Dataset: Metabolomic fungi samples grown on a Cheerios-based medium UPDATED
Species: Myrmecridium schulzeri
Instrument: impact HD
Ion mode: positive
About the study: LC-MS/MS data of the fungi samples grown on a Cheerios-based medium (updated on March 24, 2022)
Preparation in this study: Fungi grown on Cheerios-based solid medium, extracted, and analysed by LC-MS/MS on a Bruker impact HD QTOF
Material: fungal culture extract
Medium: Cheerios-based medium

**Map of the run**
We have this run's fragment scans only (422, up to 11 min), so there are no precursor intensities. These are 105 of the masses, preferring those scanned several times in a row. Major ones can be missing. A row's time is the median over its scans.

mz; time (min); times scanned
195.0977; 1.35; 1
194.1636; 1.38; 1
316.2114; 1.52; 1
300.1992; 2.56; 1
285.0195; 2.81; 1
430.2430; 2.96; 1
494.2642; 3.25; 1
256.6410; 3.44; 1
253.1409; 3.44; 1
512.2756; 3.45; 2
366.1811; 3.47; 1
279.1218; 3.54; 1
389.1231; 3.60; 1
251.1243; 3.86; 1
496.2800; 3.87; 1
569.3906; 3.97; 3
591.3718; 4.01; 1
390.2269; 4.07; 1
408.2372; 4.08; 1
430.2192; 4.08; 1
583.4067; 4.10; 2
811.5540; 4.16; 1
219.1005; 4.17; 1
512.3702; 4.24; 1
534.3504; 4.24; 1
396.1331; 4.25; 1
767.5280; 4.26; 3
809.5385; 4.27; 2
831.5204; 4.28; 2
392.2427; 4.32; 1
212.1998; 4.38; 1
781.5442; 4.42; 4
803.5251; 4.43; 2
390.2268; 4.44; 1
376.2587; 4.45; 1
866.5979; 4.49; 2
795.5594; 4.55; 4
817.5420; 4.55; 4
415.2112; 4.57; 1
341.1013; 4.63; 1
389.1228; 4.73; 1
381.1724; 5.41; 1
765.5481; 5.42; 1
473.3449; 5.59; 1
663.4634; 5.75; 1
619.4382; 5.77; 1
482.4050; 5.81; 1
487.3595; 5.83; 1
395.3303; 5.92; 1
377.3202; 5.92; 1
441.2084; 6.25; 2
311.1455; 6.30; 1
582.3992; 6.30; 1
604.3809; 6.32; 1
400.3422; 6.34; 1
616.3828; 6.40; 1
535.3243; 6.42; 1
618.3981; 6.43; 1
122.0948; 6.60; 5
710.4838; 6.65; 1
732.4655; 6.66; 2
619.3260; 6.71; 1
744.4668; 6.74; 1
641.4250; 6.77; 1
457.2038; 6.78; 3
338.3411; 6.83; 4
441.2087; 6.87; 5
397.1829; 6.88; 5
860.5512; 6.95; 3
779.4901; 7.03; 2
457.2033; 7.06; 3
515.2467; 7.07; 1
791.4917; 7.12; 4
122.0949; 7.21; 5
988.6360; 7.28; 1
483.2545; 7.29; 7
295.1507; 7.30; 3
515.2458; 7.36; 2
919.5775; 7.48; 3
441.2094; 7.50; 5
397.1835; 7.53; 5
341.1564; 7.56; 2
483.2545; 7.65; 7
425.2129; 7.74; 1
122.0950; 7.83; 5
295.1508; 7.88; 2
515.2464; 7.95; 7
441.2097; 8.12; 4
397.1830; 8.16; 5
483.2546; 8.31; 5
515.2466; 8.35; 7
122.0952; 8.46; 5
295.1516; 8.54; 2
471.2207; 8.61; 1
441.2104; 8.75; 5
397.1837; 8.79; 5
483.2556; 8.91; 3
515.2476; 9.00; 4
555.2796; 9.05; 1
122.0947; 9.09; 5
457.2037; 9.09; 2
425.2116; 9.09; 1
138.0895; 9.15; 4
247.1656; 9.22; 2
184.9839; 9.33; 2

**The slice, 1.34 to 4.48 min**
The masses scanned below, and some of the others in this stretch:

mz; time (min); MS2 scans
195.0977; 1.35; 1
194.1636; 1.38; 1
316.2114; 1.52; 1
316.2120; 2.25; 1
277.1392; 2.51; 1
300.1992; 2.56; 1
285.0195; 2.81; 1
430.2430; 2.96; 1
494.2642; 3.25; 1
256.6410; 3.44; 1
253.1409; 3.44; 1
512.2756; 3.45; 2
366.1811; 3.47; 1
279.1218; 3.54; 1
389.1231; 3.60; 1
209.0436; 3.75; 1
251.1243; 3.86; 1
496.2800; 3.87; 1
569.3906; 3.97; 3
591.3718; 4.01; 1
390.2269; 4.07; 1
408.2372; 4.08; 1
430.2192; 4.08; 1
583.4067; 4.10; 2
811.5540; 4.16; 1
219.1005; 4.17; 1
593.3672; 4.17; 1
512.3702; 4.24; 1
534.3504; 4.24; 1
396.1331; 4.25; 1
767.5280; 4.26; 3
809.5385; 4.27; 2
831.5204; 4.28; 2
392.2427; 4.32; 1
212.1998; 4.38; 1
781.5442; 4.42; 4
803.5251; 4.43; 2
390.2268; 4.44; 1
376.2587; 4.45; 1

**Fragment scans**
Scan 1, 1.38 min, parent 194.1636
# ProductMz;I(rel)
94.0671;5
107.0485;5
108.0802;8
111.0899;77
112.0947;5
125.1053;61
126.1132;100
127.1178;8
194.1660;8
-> Ion formula probably C11H20N3+. This spectrum alone may not be enough to confirm it. Much of the strong signal is not assigned to this ion.

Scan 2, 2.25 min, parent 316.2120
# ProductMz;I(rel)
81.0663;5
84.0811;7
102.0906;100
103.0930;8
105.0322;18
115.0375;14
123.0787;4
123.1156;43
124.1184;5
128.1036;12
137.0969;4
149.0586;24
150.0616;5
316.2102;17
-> Ion C16H30NO5+, likely [M+H]+ of C16H29NO5; structure open. Confidence 0.89.
Ranked candidates for C16H29NO5 [M+H]+:
- 0.21 COC(=O)CCC(=O)OCCN1C(C)(C)CC(O)CC1(C)C
- 0.06 COC(=O)CCC(=O)OC1CC(C)(C)N(CCO)C(C)(C)C1 (in silico)
- 0.73 none of these
Peak assignments:
- m/z 84.0811 C5H10N+
- m/z 102.0906 C5H12NO+
- m/z 105.0322 C7H5O+
- m/z 115.0375 C5H7O3+
- m/z 123.1156 C9H15+
- m/z 149.0586 C9H9O2+
- m/z 316.2102 C16H30NO5+ (precursor)

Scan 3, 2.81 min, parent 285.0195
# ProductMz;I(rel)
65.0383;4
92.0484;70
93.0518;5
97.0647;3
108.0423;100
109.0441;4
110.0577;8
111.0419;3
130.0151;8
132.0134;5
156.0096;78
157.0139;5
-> Sulfachloropyridazine, C10H9ClN4O2S, [M+H]+, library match (level 2). SMILES Nc1ccc(S(=O)(=O)Nc2ccc(Cl)nn2)cc1. Class: Benzenoids > Benzene and substituted derivatives.
Peak assignments:
- m/z 65.0383 C5H5+
- m/z 92.0484 C6H6N+ (*c1ccc(N)cc1)
- m/z 108.0423 C4H4N4+•
- m/z 156.0096 C4H4N4OS+•

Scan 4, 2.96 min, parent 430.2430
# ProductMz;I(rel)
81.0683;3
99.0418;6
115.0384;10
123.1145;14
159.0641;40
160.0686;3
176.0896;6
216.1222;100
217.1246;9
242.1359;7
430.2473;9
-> Ion C21H36NO8+, likely [M+H]+ of C21H35NO8; structure open. This scan alone may not settle the call. Confidence 0.76.
Ranked candidates for C21H35NO8 [M+H]+:
- 0.35 COC(=O)CCC(=O)OCCN1C(C)(C)CC(OC(=O)CCC(=O)OC)CC1(C)C
- 0.65 none of these
Peak assignments:
- m/z 115.0384 C5H7O3+
- m/z 159.0641 C7H11O4+
- m/z 216.1222 C10H18NO4+
- m/z 430.2473 C21H36NO8+ (precursor)

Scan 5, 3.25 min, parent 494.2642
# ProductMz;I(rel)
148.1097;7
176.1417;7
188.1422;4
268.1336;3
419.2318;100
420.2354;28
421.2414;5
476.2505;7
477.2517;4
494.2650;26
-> Level 3: C28H35N3O5 | [M+H]+ | Paraherquamide or isomer | CN1C(=O)C23CC4C1(CN2CCC3(C)O)CC1(C(=O)Nc2c1ccc1c2OC=CC(C)(C)O1)C4(C)C.
Peak assignments:
- m/z 176.1417 C12H18N+
- m/z 188.1422 C13H18N+
- m/z 268.1336 C17H18NO2+
- m/z 419.2318 C26H31N2O3+
- m/z 476.2505 C28H34N3O4+
- m/z 494.2650 C28H36N3O5+ (precursor)

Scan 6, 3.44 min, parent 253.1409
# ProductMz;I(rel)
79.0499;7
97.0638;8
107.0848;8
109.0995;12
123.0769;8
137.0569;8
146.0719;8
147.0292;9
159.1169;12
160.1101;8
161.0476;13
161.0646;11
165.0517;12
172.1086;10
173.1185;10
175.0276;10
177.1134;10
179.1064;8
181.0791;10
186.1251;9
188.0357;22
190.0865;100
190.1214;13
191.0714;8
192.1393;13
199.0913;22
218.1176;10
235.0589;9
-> Formula: undetermined. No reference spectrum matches.

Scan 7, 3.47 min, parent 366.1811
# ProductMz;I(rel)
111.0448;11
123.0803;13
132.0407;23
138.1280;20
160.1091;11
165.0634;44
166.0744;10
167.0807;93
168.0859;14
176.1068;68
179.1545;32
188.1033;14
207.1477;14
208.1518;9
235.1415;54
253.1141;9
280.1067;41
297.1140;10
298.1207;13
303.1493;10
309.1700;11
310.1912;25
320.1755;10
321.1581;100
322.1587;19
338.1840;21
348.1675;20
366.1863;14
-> Formula C21H23N3O3, ion [M+H]+. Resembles Brevianamide A (CC1(C)C2CC34CCCN3C(=O)C2(CC12Nc1ccccc1C2=O)NC4=O) but not peak for peak; possibly an isomer.
Peak assignments:
- m/z 132.0407 C3H6N3O3+
- m/z 138.1280 C9H16N+
- m/z 167.0807 C8H11N2O2+
- m/z 176.1068 C11H14NO+
- m/z 179.1545 C11H19N2+
- m/z 188.1033 C7H14N3O3+
- m/z 207.1477 C12H19N2O+
- m/z 280.1067 C16H14N3O2+
- m/z 303.1493 C20H19N2O+
- m/z 310.1912 C19H24N3O+
- m/z 320.1755 C20H22N3O+
- m/z 321.1581 C20H21N2O2+
- m/z 338.1840 C20H24N3O2+
- m/z 348.1675 C21H22N3O2+

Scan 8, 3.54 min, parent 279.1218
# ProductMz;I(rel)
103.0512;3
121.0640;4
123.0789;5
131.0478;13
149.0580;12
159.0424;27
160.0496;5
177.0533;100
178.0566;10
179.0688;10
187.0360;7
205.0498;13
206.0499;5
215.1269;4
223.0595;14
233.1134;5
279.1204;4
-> Ion C15H19O5+, likely [M+H]+ of C15H18O5; structure open. Confidence 0.77.
Peak assignments:
- m/z 131.0478 C9H7O+
- m/z 177.0533 C10H9O3+
- m/z 179.0688 C10H11O3+
- m/z 205.0498 C11H9O4+
- m/z 223.0595 C11H11O5+
- m/z 279.1204 C15H19O5+ (precursor)

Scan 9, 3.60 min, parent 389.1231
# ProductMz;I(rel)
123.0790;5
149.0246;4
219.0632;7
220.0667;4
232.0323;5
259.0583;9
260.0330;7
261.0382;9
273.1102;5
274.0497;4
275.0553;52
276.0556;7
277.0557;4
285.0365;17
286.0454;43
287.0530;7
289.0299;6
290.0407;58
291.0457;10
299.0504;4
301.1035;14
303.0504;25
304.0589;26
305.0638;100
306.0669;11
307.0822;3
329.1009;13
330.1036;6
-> Ion C20H21O8+, likely [M+H]+ of C20H20O8; structure open. Confidence 0.97.
Ranked candidates for C20H20O8 [M+H]+:
- 0.14 COc1c(O)c2c3c(c(O)cc(C)c3c1O)C(=O)C(O)(C(C)(C)C(C)=O)C2=O
- 0.14 Isomer of aurantionone, COc1c(O)c2c3c(c(C)cc(O)c3c1O)C(=O)C(O)(C(C)(C)C(C)=O)C2=O
- 0.04 peniciherqueinone, COc1c(O)c2c3c(c1O)C(=O)C1(O)C(=C3C(C)=C(O)C2=O)OC(C)C1(C)C
- 0.68 none of these
Peak assignments:
- m/z 219.0632 C12H11O4+
- m/z 259.0583 C14H11O5+
- m/z 261.0382 C13H9O6+
- m/z 273.1102 C16H17O4+
- m/z 275.0553 C14H11O6+
- m/z 286.0454 C15H10O6+•
- m/z 287.0530 C15H11O6+
- m/z 290.0407 C14H10O7+•
- m/z 303.0504 C15H11O7+
- m/z 304.0589 C15H12O7+•
- m/z 305.0638 C15H13O7+
- m/z 329.1009 C18H17O6+

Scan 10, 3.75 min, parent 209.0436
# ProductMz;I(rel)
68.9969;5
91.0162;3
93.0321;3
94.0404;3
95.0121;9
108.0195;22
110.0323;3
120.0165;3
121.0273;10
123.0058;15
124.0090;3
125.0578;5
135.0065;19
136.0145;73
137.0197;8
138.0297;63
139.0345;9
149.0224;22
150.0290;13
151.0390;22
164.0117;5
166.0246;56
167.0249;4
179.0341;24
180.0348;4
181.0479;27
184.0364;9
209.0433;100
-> The ion is C10H9O5+. Confidence 1.00.
Ranked candidates:
- 0.10 5,6-dimethoxy-1-benzofuran-4,7-dione, COC1=C(OC)C(=O)c2occc2C1=O as [M+H]+
- 0.09 COC(=O)c1cc(O)cc(OC)c1C(=O)O as [M+H-H2O]+ (in silico)
- 0.06 4,6-dimethoxy-1-benzofuran-2,3-dione, COc1cc(OC)c2c(c1)OC(=O)C2=O as [M+H]+
- 0.75 none of these
Peak assignments:
- m/z 68.9969 C3HO2+
- m/z 93.0321 C6H5O+
- m/z 95.0121 C5H3O2+
- m/z 108.0195 C6H4O2+•
- m/z 121.0273 C7H5O2+
- m/z 136.0145 C7H4O3+•
- m/z 138.0297 C7H6O3+•
- m/z 149.0224 C8H5O3+
- m/z 151.0390 C8H7O3+
- m/z 166.0246 C8H6O4+•
- m/z 179.0341 C9H7O4+
- m/z 181.0479 C9H9O4+
- m/z 184.0364 C8H8O5+•
- m/z 209.0433 C10H9O5+ (precursor)

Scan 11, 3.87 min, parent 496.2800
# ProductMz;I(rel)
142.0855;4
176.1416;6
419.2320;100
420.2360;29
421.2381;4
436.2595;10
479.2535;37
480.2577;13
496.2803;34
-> Losses from the precursor: NH3 to 479.2535, C2H4O2 to 436.2595. Formula candidates: C26H39N3NaO5+ 0.09. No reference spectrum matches.

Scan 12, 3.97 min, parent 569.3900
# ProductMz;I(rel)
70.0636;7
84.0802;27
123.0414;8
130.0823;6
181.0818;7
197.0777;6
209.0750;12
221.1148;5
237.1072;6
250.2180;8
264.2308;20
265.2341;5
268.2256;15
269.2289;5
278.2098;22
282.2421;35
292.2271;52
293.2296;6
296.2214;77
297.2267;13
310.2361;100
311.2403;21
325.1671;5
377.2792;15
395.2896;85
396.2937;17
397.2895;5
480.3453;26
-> Ion formula probably C29H53N4O7+. Confidence 0.67.
Peak assignments:
- m/z 84.0802 C5H10N+
- m/z 264.2308 C17H30NO+
- m/z 268.2256 C16H30NO2+
- m/z 278.2098 C17H28NO2+
- m/z 282.2421 C17H32NO2+
- m/z 292.2271 C18H30NO2+
- m/z 296.2214 C17H30NO3+
- m/z 310.2361 C18H32NO3+
- m/z 377.2792 C22H37N2O3+
- m/z 395.2896 C22H39N2O4+
- m/z 397.2895 C18H41N2O7+

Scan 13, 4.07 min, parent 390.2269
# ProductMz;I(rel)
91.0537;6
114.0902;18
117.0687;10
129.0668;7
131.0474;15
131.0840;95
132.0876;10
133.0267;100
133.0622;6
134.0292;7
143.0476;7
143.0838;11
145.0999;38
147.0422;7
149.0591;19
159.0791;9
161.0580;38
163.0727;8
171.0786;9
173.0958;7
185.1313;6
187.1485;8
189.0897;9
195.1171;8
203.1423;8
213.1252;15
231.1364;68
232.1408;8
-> The ion is C22H32NO5+. Confidence 1.00. Class: Naphthofurans.
Peak assignments:
- m/z 91.0537 C7H7+
- m/z 114.0902 C6H12NO+
- m/z 117.0687 C9H9+
- m/z 131.0840 C10H11+
- m/z 143.0476 C10H7O+
- m/z 145.0999 C11H13+
- m/z 149.0591 C9H9O2+
- m/z 159.0791 C11H11O+
- m/z 173.0958 C12H13O+
- m/z 185.1313 C14H17+
- m/z 187.1485 C14H19+
- m/z 189.0897 C12H13O2+
- m/z 195.1171 C15H15+
- m/z 203.1423 C14H19O+
- m/z 231.1364 C15H19O2+

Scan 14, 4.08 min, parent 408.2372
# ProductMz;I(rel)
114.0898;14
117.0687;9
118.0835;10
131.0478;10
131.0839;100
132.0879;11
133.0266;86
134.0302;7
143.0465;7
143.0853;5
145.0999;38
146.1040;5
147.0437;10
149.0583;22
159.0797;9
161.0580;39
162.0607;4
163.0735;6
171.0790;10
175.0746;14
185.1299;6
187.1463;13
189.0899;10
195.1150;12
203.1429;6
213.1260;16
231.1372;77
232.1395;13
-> The ion is C22H34NO6+. Much of the strong signal is not assigned to this ion.

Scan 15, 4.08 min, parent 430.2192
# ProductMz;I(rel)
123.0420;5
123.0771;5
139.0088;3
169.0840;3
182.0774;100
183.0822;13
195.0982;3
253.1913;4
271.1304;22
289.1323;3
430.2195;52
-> [M+Na]+ of C22H33NO6: Berkedrimane B, CC(=O)NC(C(=O)OC1CCC(C)(C)C2CC=C3C(=O)OCC3(O)C12C)C(C)C, or an isomer much like it. Confidence 0.94. Class: Naphthofurans.
Peak assignments:
- m/z 182.0774 C7H13NNaO3+
- m/z 430.2195 C22H33NNaO6+ (precursor)

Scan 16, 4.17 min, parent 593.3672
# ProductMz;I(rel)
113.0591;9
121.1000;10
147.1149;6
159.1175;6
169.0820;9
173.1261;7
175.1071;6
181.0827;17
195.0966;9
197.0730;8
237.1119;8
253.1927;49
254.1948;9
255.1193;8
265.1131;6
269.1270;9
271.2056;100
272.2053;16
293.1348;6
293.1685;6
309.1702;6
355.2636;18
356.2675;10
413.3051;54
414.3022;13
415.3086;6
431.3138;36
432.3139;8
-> Ion C33H53O9+, likely [M+H]+ of C33H52O9; structure open. Confidence 0.89. Class: Steroids and steroid derivatives.
Peak assignments:
- m/z 113.0591 C6H9O2+
- m/z 121.1000 C9H13+
- m/z 159.1175 C12H15+
- m/z 253.1927 C19H25+
- m/z 271.2056 C19H27O+
- m/z 309.1702 C17H25O5+
- m/z 355.2636 C24H35O2+
- m/z 356.2675 C24H36O2+•
- m/z 413.3051 C27H41O3+
- m/z 431.3138 C27H43O4+

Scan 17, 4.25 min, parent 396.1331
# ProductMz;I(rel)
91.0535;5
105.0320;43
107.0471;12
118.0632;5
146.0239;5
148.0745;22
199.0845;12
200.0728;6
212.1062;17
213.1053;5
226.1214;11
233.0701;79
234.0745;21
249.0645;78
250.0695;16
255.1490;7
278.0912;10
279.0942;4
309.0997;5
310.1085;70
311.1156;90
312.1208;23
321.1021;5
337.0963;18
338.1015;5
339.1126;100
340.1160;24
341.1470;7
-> Putatively 6'-methyl-3-phenylspiro[oxirane-2,7'-quinazolino[3,2-a][1,4]benzodiazepine]-5',13'-dione (C24H17N3O3, [M+H]+): CN1C(=O)c2ccccc2-n2c(nc3ccccc3c2=O)C12OC2c1ccccc1. Class: Pyrimidodiazepines.
Peak assignments:
- m/z 91.0535 C7H7+ benzyl/tropylium
- m/z 107.0471 C5H5N3+•
- m/z 148.0745 C9H10NO+
- m/z 233.0701 C15H9N2O+
- m/z 249.0645 C15H9N2O2+
- m/z 278.0912 C16H12N3O2+
- m/z 309.0997 C21H13N2O+
- m/z 310.1085 C21H14N2O+•
- m/z 311.1156 C21H15N2O+
- m/z 321.1021 C22H13N2O+
- m/z 337.0963 C22H13N2O2+
- m/z 339.1126 C22H15N2O2+

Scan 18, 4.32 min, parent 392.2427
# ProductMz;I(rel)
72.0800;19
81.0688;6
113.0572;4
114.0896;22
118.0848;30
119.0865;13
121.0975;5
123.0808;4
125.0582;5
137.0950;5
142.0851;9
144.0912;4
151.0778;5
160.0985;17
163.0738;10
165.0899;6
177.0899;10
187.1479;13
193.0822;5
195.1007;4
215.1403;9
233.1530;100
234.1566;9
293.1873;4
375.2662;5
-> Tentatively Berkedrimane A, CC(=O)NC(C(=O)OC1CCC(C)(C)C2CC=C3C(=O)OCC3C12C)C(C)C (C22H33NO5, [M+H]+). Confidence 0.56. Class: Naphthofurans.
Ranked candidates for C22H33NO5 [M+H]+:
- 0.56 Berkedrimane A, CC(=O)NC(C(=O)OC1CCC(C)(C)C2CC=C3C(=O)OCC3C12C)C(C)C
- 0.44 none of these
Peak assignments:
- m/z 72.0800 C4H10N+
- m/z 81.0688 C6H9+
- m/z 118.0848 C5H12NO2+
- m/z 125.0582 C7H9O2+
- m/z 137.0950 C9H13O+
- m/z 142.0851 C7H12NO2+
- m/z 163.0738 C10H11O2+
- m/z 165.0899 C10H13O2+
- m/z 177.0899 C11H13O2+
- m/z 187.1479 C14H19+
- m/z 233.1530 C15H21O2+

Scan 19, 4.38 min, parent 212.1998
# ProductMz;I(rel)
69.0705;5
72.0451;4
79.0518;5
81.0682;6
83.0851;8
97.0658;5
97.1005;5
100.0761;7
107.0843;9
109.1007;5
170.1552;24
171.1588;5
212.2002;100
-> [M+H]+ of C13H25NO, probably N-Ethyl-4-menthane-3-carboxamide, CCNC(=O)C1CC(C)CCC1C(C)C. Confidence 0.82. Class: Prenol lipids.
Ranked candidates for C13H25NO [M+H]+:
- 0.82 N-Ethyl-4-menthane-3-carboxamide, CCNC(=O)C1CC(C)CCC1C(C)C
- 0.18 none of these
Peak assignments:
- m/z 69.0705 C5H9+
- m/z 72.0451 C3H6NO+
- m/z 83.0851 C6H11+
- m/z 97.0658 C6H9O+
- m/z 97.1005 C7H13+
- m/z 100.0761 C5H10NO+
- m/z 107.0843 C8H11+
- m/z 109.1007 C8H13+
- m/z 212.2002 C13H26NO+ (precursor)

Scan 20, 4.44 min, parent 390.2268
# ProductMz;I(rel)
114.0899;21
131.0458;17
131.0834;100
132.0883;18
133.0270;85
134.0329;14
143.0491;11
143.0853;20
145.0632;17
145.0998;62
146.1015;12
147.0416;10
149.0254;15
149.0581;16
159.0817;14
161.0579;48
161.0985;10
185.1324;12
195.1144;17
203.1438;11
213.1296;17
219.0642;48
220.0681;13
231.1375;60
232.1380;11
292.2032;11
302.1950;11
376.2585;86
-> The ion is C22H32NO5+.

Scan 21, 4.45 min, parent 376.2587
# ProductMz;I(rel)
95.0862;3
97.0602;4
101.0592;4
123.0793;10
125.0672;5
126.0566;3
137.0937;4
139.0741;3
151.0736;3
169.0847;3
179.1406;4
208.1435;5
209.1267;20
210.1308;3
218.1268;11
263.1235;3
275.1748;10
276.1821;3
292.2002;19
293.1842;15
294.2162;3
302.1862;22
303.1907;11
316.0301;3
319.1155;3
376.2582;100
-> Tentatively CC(C)(C)C(=O)Nc1cc(NC(=O)C(C)(C)C)cc(NC(=O)C(C)(C)C)c1 (C21H33N3O3, [M+H]+). Confidence 0.68.
Ranked candidates for C21H33N3O3 [M+H]+:
- 0.68 CC(C)(C)C(=O)Nc1cc(NC(=O)C(C)(C)C)cc(NC(=O)C(C)(C)C)c1
- 0.32 none of these
Peak assignments:
- m/z 95.0862 C7H11+
- m/z 101.0592 C5H9O2+
- m/z 137.0937 C7H11N3+•
- m/z 139.0741 C8H11O2+
- m/z 151.0736 C7H9N3O+•
- m/z 169.0847 C9H13O3+
- m/z 179.1406 C10H17N3+•
- m/z 208.1435 C11H18N3O+
- m/z 209.1267 C11H17N2O2+
- m/z 218.1268 C12H16N3O+
- m/z 275.1748 C16H23N2O2+
- m/z 276.1821 C16H24N2O2+•
- m/z 292.2002 C16H26N3O2+
- m/z 293.1842 C16H25N2O3+
- m/z 294.2162 C16H28N3O2+
- m/z 302.1862 C17H24N3O2+
- m/z 376.2582 C21H34N3O3+ (precursor)

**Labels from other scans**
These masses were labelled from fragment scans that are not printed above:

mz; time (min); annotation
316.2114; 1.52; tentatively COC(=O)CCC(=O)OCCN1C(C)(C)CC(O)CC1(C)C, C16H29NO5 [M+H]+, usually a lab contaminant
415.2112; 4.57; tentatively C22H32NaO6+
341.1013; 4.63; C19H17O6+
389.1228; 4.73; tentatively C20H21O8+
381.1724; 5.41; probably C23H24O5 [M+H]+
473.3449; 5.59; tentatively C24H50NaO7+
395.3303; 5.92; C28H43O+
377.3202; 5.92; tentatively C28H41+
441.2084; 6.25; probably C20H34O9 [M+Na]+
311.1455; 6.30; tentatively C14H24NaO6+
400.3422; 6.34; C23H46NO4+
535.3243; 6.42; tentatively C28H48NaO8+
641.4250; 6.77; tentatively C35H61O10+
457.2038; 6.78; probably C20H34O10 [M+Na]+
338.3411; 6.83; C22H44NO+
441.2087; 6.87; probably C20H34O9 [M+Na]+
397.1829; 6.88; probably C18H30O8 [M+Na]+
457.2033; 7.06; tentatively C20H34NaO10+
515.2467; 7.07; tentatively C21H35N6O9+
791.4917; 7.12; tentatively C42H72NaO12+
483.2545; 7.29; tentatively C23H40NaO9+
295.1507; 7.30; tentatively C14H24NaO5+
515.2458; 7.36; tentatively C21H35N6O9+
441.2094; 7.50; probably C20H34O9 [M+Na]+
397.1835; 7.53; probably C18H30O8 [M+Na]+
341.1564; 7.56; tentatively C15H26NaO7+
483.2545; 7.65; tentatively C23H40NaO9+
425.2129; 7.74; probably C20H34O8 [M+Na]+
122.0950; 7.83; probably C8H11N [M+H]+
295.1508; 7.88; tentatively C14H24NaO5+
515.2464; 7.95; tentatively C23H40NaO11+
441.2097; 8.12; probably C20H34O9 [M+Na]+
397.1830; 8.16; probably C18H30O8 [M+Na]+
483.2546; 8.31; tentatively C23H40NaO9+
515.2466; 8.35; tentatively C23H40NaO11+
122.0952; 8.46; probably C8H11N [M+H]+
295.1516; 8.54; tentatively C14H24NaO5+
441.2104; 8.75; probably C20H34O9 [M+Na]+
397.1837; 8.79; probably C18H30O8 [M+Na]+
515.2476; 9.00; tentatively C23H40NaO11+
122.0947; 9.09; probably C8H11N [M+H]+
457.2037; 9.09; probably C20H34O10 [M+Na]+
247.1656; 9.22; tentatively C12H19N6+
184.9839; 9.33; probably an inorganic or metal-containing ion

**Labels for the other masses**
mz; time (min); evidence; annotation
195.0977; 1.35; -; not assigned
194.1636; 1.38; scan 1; tentatively C11H20N3+ (the spectrum may be mixed)
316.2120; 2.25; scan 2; probably C16H29NO5 [M+H]+
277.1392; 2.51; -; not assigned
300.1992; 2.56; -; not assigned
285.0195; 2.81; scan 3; putatively Sulfachloropyridazine, C10H9ClN4O2S [M+H]+, often an added standard
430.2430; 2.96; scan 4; probably C21H35NO8 [M+H]+
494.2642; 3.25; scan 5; tentatively Paraherquamide or an isomer, C28H35N3O5 [M+H]+
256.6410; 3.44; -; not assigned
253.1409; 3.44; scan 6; not assigned
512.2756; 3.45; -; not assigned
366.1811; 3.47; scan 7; tentatively Brevianamide A or an isomer, C21H23N3O3 [M+H]+
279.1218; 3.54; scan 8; probably C15H18O5 [M+H]+
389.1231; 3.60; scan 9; probably C20H20O8 [M+H]+
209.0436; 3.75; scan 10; C10H9O5+
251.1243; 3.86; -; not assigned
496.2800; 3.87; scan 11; not assigned
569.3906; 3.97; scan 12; tentatively C29H53N4O7+
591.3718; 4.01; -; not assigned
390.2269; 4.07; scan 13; C22H32NO5+
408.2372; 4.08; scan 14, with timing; probably [M+H]+ of the molecule that gives 430.2192 (Berkedrimane B or an isomer)
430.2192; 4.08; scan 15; Berkedrimane B or an isomer, C22H33NO6 [M+Na]+
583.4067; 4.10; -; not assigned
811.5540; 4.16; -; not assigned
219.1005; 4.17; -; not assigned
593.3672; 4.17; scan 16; probably C33H52O9 [M+H]+
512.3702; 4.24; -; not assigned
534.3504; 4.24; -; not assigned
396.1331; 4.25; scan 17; putatively 6'-methyl-3-phenylspiro[oxirane-2,7'-quinazolino[3,2-a][1,4]benzodiazepine]-5',13'-dione, C24H17N3O3 [M+H]+
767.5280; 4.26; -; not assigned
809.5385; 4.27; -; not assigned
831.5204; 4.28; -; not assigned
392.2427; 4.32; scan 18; tentatively Berkedrimane A, C22H33NO5 [M+H]+
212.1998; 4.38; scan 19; likely N-Ethyl-4-menthane-3-carboxamide, C13H25NO [M+H]+
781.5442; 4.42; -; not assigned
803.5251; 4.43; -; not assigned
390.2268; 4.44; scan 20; probably C22H32NO5+
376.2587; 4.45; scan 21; tentatively CC(C)(C)C(=O)Nc1cc(NC(=O)C(C)(C)C)cc(NC(=O)C(C)(C)C)c1, C21H33N3O3 [M+H]+, usually a lab contaminant
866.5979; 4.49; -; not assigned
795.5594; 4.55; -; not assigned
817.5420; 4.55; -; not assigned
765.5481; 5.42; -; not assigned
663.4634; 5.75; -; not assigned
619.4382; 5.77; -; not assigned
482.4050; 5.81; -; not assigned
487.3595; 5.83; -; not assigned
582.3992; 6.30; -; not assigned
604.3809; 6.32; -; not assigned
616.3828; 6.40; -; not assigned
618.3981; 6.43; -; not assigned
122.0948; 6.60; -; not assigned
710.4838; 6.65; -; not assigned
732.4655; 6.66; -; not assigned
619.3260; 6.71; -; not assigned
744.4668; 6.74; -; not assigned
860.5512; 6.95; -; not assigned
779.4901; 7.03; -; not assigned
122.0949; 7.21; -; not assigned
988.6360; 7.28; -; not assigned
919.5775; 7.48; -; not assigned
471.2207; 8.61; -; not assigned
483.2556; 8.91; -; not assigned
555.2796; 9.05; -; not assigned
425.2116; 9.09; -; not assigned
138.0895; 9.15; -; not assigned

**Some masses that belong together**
- At 4.08 min, 2 masses probably come from one molecule, Berkedrimane B or an isomer (C22H33NO6): 430.2192 [M+Na]+ and 408.2372 [M+H]+.